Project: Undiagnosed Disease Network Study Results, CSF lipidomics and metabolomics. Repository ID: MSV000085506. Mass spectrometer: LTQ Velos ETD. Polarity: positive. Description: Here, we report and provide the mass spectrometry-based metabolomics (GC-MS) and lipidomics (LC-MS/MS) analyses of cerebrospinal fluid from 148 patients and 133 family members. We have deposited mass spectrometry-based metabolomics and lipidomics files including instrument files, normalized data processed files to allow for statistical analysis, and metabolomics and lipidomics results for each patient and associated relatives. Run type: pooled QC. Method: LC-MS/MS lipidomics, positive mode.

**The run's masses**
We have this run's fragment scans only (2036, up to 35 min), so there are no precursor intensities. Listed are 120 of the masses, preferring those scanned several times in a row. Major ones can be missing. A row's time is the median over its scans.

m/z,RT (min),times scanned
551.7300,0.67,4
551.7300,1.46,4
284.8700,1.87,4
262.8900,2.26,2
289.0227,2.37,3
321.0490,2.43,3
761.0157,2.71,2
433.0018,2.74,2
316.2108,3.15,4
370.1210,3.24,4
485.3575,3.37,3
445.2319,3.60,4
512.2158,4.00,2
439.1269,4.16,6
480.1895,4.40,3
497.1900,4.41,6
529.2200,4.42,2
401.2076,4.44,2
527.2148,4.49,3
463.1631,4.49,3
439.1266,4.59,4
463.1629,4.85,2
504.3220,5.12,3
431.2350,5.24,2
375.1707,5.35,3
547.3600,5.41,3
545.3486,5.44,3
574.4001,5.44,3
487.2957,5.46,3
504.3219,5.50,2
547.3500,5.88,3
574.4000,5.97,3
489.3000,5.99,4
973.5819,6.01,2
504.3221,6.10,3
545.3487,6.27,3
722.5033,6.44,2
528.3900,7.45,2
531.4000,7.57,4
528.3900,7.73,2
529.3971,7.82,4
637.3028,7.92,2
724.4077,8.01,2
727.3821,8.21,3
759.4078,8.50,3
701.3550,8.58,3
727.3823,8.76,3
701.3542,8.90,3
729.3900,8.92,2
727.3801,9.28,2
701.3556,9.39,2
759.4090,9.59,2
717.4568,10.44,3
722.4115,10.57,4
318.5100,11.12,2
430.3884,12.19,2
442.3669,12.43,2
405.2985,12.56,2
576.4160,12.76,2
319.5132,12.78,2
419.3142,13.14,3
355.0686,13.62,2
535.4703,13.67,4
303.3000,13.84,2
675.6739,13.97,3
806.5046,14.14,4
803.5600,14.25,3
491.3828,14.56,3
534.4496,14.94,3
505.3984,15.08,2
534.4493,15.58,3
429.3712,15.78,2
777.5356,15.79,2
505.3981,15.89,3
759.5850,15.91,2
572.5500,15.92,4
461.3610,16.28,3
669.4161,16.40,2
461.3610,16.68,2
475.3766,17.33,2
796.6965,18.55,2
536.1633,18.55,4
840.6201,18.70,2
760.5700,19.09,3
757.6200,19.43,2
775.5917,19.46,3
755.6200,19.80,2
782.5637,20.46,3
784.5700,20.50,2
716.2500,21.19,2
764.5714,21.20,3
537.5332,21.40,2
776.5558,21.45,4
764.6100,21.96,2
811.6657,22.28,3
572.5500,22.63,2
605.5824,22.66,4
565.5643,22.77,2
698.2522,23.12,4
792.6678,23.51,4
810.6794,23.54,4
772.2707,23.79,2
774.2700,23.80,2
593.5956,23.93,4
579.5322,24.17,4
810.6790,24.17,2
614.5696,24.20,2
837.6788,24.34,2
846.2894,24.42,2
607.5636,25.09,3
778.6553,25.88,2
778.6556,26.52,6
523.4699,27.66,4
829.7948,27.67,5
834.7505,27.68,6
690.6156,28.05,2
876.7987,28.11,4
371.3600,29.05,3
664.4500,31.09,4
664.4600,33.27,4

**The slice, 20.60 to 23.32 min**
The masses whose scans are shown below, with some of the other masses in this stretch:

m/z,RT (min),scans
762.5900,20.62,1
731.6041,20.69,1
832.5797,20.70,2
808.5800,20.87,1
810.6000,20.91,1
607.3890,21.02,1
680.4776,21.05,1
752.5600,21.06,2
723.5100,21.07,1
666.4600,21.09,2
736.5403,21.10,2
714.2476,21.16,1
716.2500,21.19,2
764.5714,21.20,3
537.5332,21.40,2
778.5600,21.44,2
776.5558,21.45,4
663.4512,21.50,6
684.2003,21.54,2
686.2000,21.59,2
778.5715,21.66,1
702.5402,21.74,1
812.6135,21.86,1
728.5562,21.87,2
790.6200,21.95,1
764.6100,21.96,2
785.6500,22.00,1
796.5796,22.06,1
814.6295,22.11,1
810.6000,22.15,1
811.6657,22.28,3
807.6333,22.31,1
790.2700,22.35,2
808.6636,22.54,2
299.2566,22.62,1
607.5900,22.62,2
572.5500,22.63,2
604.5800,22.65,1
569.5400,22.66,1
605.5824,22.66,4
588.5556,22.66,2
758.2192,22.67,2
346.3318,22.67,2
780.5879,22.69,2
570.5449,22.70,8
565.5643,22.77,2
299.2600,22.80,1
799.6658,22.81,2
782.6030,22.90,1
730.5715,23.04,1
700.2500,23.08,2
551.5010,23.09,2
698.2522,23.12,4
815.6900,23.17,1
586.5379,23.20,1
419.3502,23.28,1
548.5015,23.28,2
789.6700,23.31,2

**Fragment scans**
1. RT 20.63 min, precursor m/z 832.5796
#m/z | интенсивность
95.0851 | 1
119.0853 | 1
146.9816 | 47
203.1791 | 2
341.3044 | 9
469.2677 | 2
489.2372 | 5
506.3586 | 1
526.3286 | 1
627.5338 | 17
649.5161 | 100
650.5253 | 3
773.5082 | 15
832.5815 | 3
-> Tentatively the lipid PC 38:4 (C46H84NO8P, [M+Na]+). (p = 0.50).
Fragment ions:
m/z 146.9816 C2H5NaO4P+
m/z 341.3044 C21H41O3+
m/z 489.2372 C25H39NaO6P+
m/z 627.5338 C41H71O4+
m/z 773.5082 C43H75NaO8P+ loss of C3H9N
m/z 832.5815 C46H84NNaO8P+ (precursor)

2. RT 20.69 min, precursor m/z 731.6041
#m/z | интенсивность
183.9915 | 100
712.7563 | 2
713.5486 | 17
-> Best ion formula, uncertain: C41H84N2O6P+. (p = 0.88).
Fragment ions:
m/z 183.9915 C7H5O4P+•

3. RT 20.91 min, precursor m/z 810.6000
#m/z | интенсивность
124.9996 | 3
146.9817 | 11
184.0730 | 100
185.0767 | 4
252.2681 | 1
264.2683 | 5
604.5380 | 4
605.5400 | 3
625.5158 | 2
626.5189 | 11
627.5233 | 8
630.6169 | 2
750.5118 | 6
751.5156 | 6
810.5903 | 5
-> Ion C46H85NO8P+, likely [M+H]+ of C46H84NO8P; structure open. (p = 0.99). Likely class: Glycerophospholipids.
Fragment ions:
m/z 184.0730 C5H15NO4P+
m/z 264.2683 C18H34N+
m/z 810.5903 C46H85NO8P+ (precursor)

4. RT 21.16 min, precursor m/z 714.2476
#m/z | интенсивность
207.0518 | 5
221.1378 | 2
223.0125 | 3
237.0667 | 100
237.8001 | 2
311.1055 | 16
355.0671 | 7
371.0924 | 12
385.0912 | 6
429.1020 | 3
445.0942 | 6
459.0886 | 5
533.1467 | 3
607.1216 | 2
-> Formula candidates: C30H46NNaO15P+, score 0.19.

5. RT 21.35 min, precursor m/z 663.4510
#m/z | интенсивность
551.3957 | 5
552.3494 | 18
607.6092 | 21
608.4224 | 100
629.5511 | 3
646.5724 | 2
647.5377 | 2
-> The ion is C42H64O4P+. A better scan would help confirm this.

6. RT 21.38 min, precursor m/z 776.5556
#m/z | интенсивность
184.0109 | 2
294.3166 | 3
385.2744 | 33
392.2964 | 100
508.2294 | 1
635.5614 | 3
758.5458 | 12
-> The ion is C45H79NO7P+.

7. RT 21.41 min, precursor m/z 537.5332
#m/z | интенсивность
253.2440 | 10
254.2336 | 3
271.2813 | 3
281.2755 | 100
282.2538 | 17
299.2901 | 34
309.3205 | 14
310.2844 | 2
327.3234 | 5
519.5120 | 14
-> The ion is C34H69N2O2+. A better scan would help confirm this. Much of the strong signal is not assigned to this ion.

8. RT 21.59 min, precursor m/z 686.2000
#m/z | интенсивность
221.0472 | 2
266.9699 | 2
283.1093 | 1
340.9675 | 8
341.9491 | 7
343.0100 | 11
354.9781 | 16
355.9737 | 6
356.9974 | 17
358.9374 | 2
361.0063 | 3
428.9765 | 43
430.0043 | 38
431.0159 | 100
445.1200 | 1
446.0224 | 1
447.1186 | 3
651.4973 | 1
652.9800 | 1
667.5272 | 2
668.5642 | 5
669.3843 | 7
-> Reads as siloxane background ion. A better scan would help confirm this. (p = 0.93)

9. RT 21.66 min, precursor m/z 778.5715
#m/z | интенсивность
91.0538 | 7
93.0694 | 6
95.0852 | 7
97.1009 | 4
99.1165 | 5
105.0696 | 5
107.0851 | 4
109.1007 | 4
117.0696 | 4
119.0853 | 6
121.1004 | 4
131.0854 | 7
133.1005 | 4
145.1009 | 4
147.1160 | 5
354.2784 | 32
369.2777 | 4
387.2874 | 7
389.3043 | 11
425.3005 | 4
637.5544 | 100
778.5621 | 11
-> Ion C45H81NO7P+, likely [M+H]+ of C45H80NO7P; structure open. (p = 0.99). Likely class: Glycerophospholipids.
Fragment ions:
m/z 91.0538 C7H7+
m/z 93.0694 C7H9+
m/z 95.0852 C7H11+
m/z 97.1009 C7H13+
m/z 99.1165 C7H15+
m/z 105.0696 C8H9+
m/z 107.0851 C8H11+
m/z 109.1007 C8H13+
m/z 117.0696 C9H9+
m/z 119.0853 C9H11+
m/z 121.1004 C9H13+
m/z 131.0854 C10H11+
m/z 133.1005 C10H13+
m/z 145.1009 C11H13+
m/z 147.1160 C11H15+
m/z 354.2784 C24H36NO+
m/z 369.2777 C25H37O2+
m/z 387.2874 C25H39O3+
m/z 389.3043 C25H41O3+
m/z 425.3005 C21H46O6P+
m/z 637.5544 C43H73O3+ loss of C2H8NO4P

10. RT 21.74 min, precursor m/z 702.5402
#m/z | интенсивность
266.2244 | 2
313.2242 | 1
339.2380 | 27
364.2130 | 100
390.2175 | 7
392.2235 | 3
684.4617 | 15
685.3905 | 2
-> The ion is C39H77NO7P+. A better scan would help confirm this.

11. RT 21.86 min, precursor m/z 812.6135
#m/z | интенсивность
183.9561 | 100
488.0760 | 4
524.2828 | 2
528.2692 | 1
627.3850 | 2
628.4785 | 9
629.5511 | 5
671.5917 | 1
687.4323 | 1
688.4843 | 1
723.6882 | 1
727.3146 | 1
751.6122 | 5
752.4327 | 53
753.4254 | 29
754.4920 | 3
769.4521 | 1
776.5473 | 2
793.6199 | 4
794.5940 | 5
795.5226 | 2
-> Best ion formula, uncertain: C46H87NO8P+. A better scan would help confirm this. (p = 0.75)

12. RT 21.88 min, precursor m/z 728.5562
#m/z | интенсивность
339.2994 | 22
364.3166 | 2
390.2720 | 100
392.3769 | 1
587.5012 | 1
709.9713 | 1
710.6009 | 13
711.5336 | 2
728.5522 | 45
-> The ion is C41H79NO7P+. A better scan would help confirm this.

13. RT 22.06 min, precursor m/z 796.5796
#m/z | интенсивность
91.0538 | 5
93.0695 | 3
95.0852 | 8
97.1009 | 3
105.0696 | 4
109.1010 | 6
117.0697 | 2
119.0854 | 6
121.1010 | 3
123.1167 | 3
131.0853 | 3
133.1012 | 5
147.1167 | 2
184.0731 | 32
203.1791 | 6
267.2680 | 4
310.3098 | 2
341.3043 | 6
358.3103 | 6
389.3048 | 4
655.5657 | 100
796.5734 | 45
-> The ion is C45H83NO8P+. (p = 0.99). Likely class: Glycerophospholipids.
Fragment ions:
m/z 91.0538 C7H7+
m/z 95.0852 C7H11+
m/z 105.0696 C8H9+
m/z 109.1010 C8H13+
m/z 119.0854 C9H11+
m/z 133.1012 C10H13+
m/z 184.0731 C5H15NO4P+
m/z 203.1791 C15H23+
m/z 267.2680 C18H35O+
m/z 341.3043 C21H41O3+
m/z 358.3103 C24H40NO+
m/z 655.5657 C43H75O4+ loss of C2H8NO4P

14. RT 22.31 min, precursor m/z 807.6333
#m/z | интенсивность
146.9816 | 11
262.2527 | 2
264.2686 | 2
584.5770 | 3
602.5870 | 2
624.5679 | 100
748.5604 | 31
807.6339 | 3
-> Tentatively the lipid SM 40:2;O2 (C45H89N2O6P, [M+Na]+). (p = 0.51).
Fragment ions:
m/z 146.9816 C2H5NaO4P+
m/z 748.5604 C42H80NNaO6P+ loss of C3H9N
m/z 807.6339 C45H89N2NaO6P+ (precursor)

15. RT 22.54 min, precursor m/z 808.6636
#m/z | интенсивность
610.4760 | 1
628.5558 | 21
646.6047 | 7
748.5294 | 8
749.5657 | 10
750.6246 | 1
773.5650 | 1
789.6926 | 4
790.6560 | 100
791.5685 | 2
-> Tentatively the lipid HexCer 42:2;O3 (C48H91NO9, [M+H-H2O]+). (p = 0.55).
Fragment ions:
m/z 628.5558 C45H72O+•
m/z 790.6560 C48H88NO7+ loss of H2O

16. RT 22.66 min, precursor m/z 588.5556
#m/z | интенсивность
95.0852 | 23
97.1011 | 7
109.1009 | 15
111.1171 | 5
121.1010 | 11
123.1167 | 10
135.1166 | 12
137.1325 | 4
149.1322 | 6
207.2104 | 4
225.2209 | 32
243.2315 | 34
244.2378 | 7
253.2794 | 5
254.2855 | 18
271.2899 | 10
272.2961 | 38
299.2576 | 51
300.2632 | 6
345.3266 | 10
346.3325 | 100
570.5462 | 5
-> Small ions: 149.1322 C11H17+, 135.1166 C10H15+, 123.1167 C9H15+, 121.1010 C9H13+, 109.1009 C8H13+, 97.1011 C7H13+, 95.0852 C7H11+.

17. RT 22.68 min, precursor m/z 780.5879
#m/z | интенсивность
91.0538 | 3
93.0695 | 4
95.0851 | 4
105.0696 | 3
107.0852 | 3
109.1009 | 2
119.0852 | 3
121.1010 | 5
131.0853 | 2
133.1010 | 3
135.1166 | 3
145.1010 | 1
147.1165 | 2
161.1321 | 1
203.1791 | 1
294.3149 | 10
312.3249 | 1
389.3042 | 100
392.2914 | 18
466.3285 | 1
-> The ion is C45H83NO7P+. (p = 1.00). Likely class: Glycerophospholipids.
Fragment ions:
m/z 95.0851 C7H11+
m/z 121.1010 C9H13+
m/z 294.3149 C20H40N+
m/z 389.3042 C25H41O3+
m/z 392.2914 C20H43NO4P+

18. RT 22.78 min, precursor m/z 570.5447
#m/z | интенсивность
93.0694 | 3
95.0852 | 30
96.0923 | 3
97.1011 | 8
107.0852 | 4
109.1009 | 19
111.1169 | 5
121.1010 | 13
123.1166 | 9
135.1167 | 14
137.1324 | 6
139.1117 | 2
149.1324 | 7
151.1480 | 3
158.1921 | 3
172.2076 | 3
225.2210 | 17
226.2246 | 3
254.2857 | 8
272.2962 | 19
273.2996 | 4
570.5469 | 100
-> Small ions: 151.1480 C11H19+, 149.1324 C11H17+, 139.1117 C9H15O+, 137.1324 C10H17+, 135.1167 C10H15+, 123.1166 C9H15+, 121.1010 C9H13+, 111.1169 C8H15+, 109.1009 C8H13+, 107.0852 C8H11+, 97.1011 C7H13+, 95.0852 C7H11+, 93.0694 C7H9+.

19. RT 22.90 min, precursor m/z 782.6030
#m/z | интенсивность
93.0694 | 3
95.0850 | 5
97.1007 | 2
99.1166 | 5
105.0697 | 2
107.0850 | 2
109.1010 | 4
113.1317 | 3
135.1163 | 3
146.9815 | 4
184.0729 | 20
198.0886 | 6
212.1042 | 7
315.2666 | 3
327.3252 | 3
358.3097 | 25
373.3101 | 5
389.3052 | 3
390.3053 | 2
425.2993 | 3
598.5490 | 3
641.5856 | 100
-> The ion is C45H85NO7P+. (p = 1.00). Likely class: Glycerophospholipids.
Fragment ions:
m/z 95.0850 C7H11+
m/z 99.1166 C7H15+
m/z 184.0729 C5H15NO4P+
m/z 198.0886 C6H17NO4P+
m/z 212.1042 C7H19NO4P+
m/z 358.3097 C24H40NO+
m/z 373.3101 C25H41O2+
m/z 641.5856 C43H77O3+ loss of C2H8NO4P

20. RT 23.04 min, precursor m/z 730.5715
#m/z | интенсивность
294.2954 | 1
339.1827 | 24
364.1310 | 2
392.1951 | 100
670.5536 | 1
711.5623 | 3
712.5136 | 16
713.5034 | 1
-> Best ion formula, uncertain: C41H81NO7P+. A better scan would help confirm this. (p = 0.77)

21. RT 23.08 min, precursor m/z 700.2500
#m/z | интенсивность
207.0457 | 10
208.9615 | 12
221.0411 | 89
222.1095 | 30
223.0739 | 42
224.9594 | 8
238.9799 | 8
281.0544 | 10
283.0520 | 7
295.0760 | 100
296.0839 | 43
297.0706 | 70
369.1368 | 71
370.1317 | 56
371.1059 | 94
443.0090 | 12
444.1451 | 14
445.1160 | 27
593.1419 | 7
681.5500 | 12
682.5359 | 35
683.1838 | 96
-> Reads as siloxane background ion. A better scan would help confirm this. (p = 0.93)

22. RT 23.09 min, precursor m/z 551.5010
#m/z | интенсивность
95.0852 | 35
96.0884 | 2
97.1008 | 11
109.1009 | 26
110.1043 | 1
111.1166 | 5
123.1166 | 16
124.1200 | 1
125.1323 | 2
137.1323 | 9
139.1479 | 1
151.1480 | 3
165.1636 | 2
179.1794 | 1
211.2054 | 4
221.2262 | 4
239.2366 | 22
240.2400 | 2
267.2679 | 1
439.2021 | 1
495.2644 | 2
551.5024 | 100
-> The ion is C35H67O4+. (p = 1.00). Likely class: Glycerolipids.
Fragment ions:
m/z 95.0852 C7H11+
m/z 97.1008 C7H13+
m/z 109.1009 C8H13+
m/z 111.1166 C8H15+
m/z 123.1166 C9H15+
m/z 125.1323 C9H17+
m/z 137.1323 C10H17+
m/z 151.1480 C11H19+
m/z 165.1636 C12H21+
m/z 211.2054 C14H27O+
m/z 221.2262 C16H29+
m/z 239.2366 C16H31O+
m/z 267.2679 C18H35O+
m/z 551.5024 C35H67O4+ (precursor)

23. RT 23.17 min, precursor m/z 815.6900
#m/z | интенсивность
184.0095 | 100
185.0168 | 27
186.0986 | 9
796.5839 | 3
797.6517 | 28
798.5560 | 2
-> Best ion formula, uncertain: C47H94N2O6P+. The selected precursor is its M+2 isotope peak.

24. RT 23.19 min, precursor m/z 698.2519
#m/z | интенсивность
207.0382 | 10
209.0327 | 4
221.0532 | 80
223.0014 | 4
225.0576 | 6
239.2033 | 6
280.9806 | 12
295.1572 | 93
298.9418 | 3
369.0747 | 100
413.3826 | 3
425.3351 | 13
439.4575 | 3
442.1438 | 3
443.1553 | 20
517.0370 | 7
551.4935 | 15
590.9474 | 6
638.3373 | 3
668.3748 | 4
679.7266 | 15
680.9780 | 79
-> Reads as siloxane background ion. A better scan would help confirm this. (p = 0.93)

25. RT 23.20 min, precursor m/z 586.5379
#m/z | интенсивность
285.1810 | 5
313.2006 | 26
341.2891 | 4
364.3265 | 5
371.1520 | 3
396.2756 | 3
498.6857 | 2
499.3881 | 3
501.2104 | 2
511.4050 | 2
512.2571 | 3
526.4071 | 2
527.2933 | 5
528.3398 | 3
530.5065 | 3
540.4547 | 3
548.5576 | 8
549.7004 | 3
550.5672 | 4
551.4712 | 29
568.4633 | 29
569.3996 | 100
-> Best ion formula, uncertain: C35H72NO5+. Much of the strong signal is not assigned to this ion.

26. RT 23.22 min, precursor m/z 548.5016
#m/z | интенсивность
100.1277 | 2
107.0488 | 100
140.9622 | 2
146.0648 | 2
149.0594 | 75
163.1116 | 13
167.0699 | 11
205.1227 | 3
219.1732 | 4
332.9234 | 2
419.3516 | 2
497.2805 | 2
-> [M+NH4]+ of C35H62O3; probably Irganox 1076, CCCCCCCCCCCCCCCCCCOC(=O)CCc1cc(C(C)(C)C)c(O)c(C(C)(C)C)c1 or a near isomer. (p = 0.82). Likely class: Fatty Acyls.
Fragment ions:
m/z 107.0488 C7H7O+
m/z 149.0594 C9H9O2+
m/z 163.1116 C11H15O+
m/z 167.0699 C9H11O3+

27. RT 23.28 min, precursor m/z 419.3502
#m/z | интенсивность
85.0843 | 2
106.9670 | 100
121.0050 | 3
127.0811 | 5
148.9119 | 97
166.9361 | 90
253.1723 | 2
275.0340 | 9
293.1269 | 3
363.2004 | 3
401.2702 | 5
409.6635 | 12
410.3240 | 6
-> Best ion formula, uncertain: C27H47O3+. A better scan would help confirm this. Much of the strong signal is not assigned to this ion.

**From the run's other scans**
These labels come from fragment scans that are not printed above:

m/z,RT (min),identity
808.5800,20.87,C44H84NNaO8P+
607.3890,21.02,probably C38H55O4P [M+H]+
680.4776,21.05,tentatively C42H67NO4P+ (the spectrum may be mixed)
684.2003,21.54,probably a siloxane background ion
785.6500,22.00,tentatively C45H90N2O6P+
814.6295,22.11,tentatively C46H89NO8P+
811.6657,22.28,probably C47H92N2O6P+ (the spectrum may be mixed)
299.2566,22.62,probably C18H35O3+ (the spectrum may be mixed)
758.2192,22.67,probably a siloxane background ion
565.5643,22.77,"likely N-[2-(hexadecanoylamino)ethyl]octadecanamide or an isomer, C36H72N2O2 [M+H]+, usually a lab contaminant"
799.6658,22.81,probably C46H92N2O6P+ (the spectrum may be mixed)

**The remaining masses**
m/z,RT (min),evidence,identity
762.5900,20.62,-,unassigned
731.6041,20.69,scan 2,tentatively C41H84N2O6P+
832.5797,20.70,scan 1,"tentatively PC 38:4, C46H84NO8P [M+Na]+"
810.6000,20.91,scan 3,probably C46H84NO8P [M+H]+
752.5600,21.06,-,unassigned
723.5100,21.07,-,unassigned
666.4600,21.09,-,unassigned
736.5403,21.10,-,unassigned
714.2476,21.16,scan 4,unassigned
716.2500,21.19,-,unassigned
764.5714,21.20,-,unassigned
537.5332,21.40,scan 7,probably C34H69N2O2+ (the spectrum may be mixed)
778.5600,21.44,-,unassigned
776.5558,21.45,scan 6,probably C45H79NO7P+
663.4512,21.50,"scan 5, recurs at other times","probably C42H64O4P+ (perhaps background, or a peak's tail)"
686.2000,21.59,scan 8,probably a siloxane background ion
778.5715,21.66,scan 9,probably C45H80NO7P [M+H]+
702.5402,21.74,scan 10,probably C39H77NO7P+
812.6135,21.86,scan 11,tentatively C46H87NO8P+
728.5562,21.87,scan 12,probably C41H79NO7P+
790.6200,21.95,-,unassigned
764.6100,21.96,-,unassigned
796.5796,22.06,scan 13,C45H83NO8P+
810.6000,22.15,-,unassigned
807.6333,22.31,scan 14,"tentatively SM 40:2;O2, C45H89N2O6P [M+Na]+"
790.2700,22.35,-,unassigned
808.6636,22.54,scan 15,"tentatively HexCer 42:2;O3, C48H91NO9 [M+H-H2O]+"
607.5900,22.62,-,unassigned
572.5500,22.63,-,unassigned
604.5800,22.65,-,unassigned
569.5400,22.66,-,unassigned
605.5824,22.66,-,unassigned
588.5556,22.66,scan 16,unassigned
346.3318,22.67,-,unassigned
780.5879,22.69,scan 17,C45H83NO7P+
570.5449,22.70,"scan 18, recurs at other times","unassigned (perhaps background, or a peak's tail)"
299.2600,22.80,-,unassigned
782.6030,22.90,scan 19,C45H85NO7P+
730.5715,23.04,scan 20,tentatively C41H81NO7P+
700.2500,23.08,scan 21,probably a siloxane background ion
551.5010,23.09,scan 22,C35H67O4+
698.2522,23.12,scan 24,probably a siloxane background ion
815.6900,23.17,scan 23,perhaps an isotope peak of C47H94N2O6P+
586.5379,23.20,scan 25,tentatively C35H72NO5+ (the spectrum may be mixed)
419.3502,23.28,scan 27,tentatively C27H47O3+ (the spectrum may be mixed)
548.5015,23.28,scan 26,"likely Irganox 1076 or an isomer, C35H62O3 [M+NH4]+, usually a lab contaminant"
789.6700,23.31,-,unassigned